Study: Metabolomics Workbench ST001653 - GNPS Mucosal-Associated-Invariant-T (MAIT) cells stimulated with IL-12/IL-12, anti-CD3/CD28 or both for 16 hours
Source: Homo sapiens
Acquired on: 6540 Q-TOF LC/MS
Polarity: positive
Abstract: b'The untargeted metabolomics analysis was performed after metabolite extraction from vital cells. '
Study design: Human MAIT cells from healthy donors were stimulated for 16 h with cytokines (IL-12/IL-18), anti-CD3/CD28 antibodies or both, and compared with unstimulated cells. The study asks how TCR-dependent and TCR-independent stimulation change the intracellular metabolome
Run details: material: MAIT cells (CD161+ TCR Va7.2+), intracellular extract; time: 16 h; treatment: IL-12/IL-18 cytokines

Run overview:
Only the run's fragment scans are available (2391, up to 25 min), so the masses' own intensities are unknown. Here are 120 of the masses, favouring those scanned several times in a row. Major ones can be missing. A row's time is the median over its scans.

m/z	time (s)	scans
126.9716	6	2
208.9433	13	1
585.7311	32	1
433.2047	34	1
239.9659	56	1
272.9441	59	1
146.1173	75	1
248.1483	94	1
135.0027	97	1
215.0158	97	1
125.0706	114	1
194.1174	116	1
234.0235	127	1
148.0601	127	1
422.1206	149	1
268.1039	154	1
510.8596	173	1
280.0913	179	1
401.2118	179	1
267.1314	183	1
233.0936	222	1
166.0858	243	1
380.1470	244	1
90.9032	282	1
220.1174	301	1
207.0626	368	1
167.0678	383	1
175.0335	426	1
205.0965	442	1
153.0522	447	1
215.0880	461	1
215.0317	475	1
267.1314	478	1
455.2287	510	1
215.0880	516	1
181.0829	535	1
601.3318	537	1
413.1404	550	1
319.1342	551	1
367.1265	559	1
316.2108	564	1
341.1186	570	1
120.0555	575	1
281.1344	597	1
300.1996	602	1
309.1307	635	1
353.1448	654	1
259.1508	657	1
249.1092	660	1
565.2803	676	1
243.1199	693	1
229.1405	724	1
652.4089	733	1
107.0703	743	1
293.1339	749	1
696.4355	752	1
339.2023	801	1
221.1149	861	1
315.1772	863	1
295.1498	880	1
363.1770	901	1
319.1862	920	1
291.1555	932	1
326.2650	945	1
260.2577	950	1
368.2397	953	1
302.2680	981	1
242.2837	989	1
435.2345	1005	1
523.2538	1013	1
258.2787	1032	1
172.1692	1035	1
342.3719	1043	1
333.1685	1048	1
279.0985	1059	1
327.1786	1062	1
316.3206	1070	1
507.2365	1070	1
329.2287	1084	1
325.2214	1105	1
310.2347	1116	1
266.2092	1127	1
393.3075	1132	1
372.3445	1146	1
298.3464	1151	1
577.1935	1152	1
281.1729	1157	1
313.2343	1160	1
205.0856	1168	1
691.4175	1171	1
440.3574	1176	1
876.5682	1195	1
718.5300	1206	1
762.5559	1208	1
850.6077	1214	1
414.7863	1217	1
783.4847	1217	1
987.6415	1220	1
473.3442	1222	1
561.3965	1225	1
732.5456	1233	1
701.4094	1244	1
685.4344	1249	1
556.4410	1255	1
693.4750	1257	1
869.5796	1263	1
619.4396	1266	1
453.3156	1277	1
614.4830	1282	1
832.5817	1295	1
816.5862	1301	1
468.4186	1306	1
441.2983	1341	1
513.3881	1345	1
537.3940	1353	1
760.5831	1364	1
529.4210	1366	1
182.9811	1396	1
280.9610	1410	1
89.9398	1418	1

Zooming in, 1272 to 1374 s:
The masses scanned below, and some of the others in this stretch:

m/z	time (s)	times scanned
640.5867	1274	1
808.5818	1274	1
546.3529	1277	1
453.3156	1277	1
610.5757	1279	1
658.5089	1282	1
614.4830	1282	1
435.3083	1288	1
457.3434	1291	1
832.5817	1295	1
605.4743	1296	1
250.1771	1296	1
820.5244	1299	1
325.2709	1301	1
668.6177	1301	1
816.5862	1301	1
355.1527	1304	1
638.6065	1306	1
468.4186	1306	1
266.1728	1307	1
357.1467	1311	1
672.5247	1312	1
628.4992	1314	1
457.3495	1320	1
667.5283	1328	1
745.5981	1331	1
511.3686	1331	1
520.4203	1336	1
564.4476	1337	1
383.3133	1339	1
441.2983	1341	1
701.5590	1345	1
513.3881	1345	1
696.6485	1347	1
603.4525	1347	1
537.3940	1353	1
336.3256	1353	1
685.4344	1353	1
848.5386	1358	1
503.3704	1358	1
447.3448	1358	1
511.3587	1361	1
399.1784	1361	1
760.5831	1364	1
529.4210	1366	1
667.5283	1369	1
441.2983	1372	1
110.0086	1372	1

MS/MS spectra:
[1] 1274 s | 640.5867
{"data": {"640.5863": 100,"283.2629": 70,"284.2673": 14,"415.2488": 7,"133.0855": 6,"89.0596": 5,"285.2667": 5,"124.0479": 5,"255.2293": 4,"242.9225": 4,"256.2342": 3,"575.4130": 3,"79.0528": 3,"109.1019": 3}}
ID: Ion formula probably C39H78NO5+.
Assigned peaks: 640.5863 = C39H78NO5+ (precursor) | 283.2629 = C18H35O2+ | 109.1019 = C8H13+

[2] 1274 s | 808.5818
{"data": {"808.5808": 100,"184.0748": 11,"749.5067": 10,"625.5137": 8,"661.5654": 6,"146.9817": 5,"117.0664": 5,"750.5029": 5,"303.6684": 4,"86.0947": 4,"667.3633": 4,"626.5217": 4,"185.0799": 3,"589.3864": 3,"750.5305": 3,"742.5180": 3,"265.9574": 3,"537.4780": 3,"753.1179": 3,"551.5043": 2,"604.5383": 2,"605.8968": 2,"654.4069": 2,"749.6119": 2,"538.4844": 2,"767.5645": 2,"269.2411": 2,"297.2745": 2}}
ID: Composition C44H84NNaO8P+; not identified further. Likely class: Glycerophospholipids.
Assigned peaks: 808.5808 = C44H84NNaO8P+ (precursor) | 750.5029 = C40H74NNaO8P+ loss of C4H10 | 749.5067 = C41H75NaO8P+ loss of C3H9N | 654.4069 = C33H62NNaO8P+ loss of C11H22 | 626.5217 = C35H74NNaO4P+ loss of C9H10O4 | 551.5043 = C35H67O4+ | 184.0748 = C12H10NO+ | 146.9817 = C2H5NaO4P+

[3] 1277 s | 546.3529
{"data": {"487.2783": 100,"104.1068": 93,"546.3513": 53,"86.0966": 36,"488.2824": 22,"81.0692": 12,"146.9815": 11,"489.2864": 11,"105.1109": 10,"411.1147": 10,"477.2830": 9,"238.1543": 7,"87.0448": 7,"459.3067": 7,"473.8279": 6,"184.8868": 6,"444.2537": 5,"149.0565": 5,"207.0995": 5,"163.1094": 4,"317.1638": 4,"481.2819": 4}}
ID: Level 3: C26H54NO7P | [M+Na]+ | LPC 18:0 or isomer.
Assigned peaks: 546.3513 = C26H54NNaO7P+ (precursor) | 487.2783 = C23H45NaO7P+ loss of C3H9N | 146.9815 = C2H5NaO4P+ | 104.1068 = C5H14NO+ | 86.0966 = C5H12N+

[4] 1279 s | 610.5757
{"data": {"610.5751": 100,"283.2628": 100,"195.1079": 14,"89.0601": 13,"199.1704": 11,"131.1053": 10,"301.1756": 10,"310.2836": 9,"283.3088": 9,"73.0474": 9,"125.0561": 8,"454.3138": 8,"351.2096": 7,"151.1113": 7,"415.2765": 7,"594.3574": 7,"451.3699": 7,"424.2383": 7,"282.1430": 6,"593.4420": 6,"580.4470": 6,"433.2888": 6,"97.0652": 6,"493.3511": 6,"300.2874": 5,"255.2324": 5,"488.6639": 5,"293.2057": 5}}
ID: Ion formula probably C38H76NO4+.
Structure candidates for C38H76NO4 [M]+, most likely first: bis(2-hexadecanoyloxyethyl)-dimethylazanium, CCCCCCCCCCCCCCCC(=O)OCC[N+](C)(C)CCOC(=O)CCCCCCCCCCCCCCC, p=0.20 | other, p=0.80
Assigned peaks: 610.5751 = C38H76NO4+ (precursor) | 283.2628 = C18H35O2+ | 255.2324 = C16H31O2+ | 151.1113 = C10H15O+ | 97.0652 = C6H9O+

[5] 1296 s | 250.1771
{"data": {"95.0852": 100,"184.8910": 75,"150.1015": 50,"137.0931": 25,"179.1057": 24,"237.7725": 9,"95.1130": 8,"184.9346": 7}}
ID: Composition C13H25NNaO2+; not identified further. This ion alone may not settle the call.
Assigned peaks: 137.0931 = C7H14NaO+ loss of C6H11NO | 95.0852 = C7H11+ loss of C6H14NNaO2

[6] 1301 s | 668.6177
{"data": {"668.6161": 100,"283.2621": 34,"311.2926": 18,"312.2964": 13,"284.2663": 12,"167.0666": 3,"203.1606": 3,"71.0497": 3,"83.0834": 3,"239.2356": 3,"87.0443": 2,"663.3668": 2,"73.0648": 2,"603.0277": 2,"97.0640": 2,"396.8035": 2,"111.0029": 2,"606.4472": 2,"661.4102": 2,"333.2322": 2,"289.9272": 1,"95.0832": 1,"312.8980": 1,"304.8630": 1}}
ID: Ion formula probably C41H82NO5+. A better scan would help confirm this.
Assigned peaks: 668.6161 = C41H82NO5+ (precursor) | 311.2926 = C20H39O2+ | 283.2621 = C18H35O2+ | 239.2356 = C16H31O+ | 97.0640 = C6H9O+ | 87.0443 = C4H7O2+ | 73.0648 = C4H9O+ | 71.0497 = C4H7O+

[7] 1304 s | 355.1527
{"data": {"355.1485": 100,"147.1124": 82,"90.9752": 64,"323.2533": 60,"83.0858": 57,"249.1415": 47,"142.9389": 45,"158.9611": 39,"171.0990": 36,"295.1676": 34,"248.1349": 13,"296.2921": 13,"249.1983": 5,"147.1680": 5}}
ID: By mass alone: 147.1124 C6H15N2O2+, 83.0858 C6H11+. No confident formula. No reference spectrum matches.

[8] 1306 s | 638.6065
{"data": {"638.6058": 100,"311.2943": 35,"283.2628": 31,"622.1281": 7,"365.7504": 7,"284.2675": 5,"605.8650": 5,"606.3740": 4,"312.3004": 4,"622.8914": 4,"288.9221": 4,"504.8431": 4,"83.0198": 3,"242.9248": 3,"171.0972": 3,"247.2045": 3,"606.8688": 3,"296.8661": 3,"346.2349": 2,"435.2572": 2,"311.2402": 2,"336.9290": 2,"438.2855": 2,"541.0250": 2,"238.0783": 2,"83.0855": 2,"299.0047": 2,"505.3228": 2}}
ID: Ion formula probably C40H80NO4+.
Assigned peaks: 638.6058 = C40H80NO4+ (precursor) | 311.2943 = C20H39O2+ | 283.2628 = C18H35O2+ | 247.2045 = C17H27O+ | 83.0855 = C6H11+

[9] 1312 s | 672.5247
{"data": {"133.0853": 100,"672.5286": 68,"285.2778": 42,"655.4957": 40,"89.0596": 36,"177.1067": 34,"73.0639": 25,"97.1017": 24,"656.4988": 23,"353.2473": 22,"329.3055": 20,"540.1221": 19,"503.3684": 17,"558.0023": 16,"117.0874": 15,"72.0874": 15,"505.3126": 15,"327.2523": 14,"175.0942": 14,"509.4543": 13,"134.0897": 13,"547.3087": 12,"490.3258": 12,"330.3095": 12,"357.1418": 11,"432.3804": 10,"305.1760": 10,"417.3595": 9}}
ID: Ion C34H74NO11+, likely [M+NH4]+ of C34H70O11; structure open. Likely class: Organooxygen compounds.
Structure candidates for C34H70O11 [M+NH4]+, most likely first: CCCCCCCCCCCCCCOCCOCCOCCOCCOCCOCCOCCOCCOCCOCCO, p=0.20 | other, p=0.80
Assigned peaks: 672.5286 = C34H74NO11+ (precursor) | 655.4957 = C34H71O11+ loss of NH3 | 509.4543 = C32H61O4+ | 353.2473 = C24H33O2+ | 329.3055 = C20H41O3+ | 327.2523 = C19H35O4+ | 305.1760 = C18H25O4+ | 285.2778 = C18H37O2+ | 133.0853 = C6H13O3+ | 97.1017 = C7H13+ | 89.0596 = C4H9O2+ | 73.0639 = C4H9O+

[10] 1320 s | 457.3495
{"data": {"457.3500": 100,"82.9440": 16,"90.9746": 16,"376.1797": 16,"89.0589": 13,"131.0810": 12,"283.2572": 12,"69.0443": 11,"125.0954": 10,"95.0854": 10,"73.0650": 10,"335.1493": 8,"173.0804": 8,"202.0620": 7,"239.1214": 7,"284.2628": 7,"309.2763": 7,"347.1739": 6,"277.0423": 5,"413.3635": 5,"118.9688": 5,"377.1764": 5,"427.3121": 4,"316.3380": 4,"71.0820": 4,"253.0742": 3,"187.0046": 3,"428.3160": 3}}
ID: By mass alone: 131.0810 C5H11N2O2+, 95.0854 C7H11+, 89.0589 C4H9O2+, 73.0650 C4H9O+, 69.0443 C3H5N2+. Commonly read as 89.0589 (polyethylene glycol unit), though other structures fit. No confident formula. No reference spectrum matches.

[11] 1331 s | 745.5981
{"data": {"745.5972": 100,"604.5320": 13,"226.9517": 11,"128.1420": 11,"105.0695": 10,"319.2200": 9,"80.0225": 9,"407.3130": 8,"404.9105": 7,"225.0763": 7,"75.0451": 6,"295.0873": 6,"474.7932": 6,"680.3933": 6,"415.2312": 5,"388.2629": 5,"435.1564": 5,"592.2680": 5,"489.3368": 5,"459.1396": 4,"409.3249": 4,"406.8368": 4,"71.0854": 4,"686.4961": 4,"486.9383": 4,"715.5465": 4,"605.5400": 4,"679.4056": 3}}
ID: By mass alone: 105.0695 C8H9+, 71.0854 C5H11+. No confident formula. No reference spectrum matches.

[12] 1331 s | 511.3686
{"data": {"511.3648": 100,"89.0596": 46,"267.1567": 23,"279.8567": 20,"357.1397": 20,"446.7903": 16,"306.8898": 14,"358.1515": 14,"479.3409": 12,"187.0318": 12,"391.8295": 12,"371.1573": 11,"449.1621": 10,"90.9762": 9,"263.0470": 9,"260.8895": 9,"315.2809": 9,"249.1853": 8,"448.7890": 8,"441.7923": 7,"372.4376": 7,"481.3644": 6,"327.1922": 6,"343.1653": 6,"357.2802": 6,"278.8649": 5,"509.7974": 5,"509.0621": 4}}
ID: Neutral losses: CH4O to 479.3409. By mass alone: 89.0596 C4H9O2+. Commonly read as 89.0596 (polyethylene glycol unit), though other structures fit. No confident formula. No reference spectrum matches.

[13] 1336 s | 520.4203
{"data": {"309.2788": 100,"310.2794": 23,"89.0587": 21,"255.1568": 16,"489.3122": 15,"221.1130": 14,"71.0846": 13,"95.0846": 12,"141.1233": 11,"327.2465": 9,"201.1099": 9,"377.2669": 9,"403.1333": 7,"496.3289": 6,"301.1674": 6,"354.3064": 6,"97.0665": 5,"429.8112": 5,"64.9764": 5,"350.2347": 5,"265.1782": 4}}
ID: By mass alone: 95.0846 C7H11+, 89.0587 C4H9O2+, 71.0846 C5H11+. Commonly read as 89.0587 (polyethylene glycol unit), though other structures fit. No confident formula. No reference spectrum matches.

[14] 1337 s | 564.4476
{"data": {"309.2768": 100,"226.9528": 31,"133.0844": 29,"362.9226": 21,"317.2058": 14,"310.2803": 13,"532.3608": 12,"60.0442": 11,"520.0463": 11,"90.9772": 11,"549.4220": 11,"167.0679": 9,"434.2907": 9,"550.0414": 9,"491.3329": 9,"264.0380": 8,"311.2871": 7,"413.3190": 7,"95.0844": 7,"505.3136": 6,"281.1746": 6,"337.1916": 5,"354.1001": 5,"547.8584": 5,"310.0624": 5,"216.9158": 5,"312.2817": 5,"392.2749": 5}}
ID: Ion formula probably C30H62NO8+.

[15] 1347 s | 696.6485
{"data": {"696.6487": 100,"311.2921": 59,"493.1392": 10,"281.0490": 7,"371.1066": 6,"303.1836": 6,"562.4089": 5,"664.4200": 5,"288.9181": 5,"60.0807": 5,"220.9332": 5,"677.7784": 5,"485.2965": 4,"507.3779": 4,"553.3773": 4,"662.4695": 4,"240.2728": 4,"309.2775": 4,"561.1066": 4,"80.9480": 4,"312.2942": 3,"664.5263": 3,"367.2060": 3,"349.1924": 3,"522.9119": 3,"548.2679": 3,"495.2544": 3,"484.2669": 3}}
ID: Ion formula probably C43H86NO5+.

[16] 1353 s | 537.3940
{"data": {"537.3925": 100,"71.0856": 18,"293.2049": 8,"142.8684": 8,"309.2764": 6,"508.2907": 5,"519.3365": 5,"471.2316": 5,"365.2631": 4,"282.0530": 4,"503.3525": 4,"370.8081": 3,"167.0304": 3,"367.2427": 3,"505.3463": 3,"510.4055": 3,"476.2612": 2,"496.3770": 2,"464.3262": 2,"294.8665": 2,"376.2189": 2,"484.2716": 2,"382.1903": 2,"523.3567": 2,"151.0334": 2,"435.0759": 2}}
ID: Ion formula probably C35H53O4+.

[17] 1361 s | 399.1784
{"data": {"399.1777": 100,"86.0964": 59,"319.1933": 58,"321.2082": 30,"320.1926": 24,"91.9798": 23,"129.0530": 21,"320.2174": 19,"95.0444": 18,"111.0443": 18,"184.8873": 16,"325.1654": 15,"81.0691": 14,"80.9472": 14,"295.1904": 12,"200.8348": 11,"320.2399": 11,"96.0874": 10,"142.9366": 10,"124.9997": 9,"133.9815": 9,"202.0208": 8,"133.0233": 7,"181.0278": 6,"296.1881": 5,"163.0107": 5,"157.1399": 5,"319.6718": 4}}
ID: By mass alone: 111.0443 C6H7O2+, 86.0964 C5H12N+, 81.0691 C6H9+. Commonly read as 86.0964 (leucine or isoleucine immonium), though other structures fit. No confident formula. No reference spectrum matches.

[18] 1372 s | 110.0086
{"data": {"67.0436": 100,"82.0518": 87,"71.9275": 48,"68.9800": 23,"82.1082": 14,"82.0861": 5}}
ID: Reads as inorganic or metal-containing ion. A better scan would help confirm this.

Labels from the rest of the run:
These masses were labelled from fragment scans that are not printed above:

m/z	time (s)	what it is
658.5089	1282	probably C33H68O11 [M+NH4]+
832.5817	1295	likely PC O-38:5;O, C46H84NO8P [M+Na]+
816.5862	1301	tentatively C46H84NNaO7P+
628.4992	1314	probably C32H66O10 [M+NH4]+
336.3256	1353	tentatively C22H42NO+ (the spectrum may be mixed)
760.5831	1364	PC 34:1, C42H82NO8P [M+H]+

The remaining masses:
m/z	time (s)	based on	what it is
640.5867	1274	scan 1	tentatively C39H78NO5+
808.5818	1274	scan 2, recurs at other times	C44H84NNaO8P+ (perhaps background, or a peak's tail)
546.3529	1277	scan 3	tentatively LPC 18:0 or an isomer, C26H54NO7P [M+Na]+
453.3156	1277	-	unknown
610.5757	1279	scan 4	tentatively C38H76NO4+
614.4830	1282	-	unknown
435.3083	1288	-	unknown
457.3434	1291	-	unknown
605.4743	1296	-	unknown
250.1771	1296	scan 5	probably C13H25NNaO2+
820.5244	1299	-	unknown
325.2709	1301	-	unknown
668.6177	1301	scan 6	tentatively C41H82NO5+
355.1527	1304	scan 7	unknown
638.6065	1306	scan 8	tentatively C40H80NO4+
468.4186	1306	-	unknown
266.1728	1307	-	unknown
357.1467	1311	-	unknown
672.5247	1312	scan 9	probably C34H70O11 [M+NH4]+
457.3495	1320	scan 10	unknown
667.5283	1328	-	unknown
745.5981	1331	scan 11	unknown
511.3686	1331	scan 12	unknown
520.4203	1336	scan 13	unknown
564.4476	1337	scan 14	tentatively C30H62NO8+
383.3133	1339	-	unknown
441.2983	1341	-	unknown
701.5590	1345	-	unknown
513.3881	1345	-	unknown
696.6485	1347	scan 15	tentatively C43H86NO5+
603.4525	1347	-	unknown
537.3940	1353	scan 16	tentatively C35H53O4+
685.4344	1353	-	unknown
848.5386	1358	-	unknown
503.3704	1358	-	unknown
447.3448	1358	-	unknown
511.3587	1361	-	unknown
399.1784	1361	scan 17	unknown
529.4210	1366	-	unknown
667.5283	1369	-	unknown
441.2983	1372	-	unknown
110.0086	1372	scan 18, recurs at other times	probably an inorganic or metal-containing ion (perhaps background, or a peak's tail)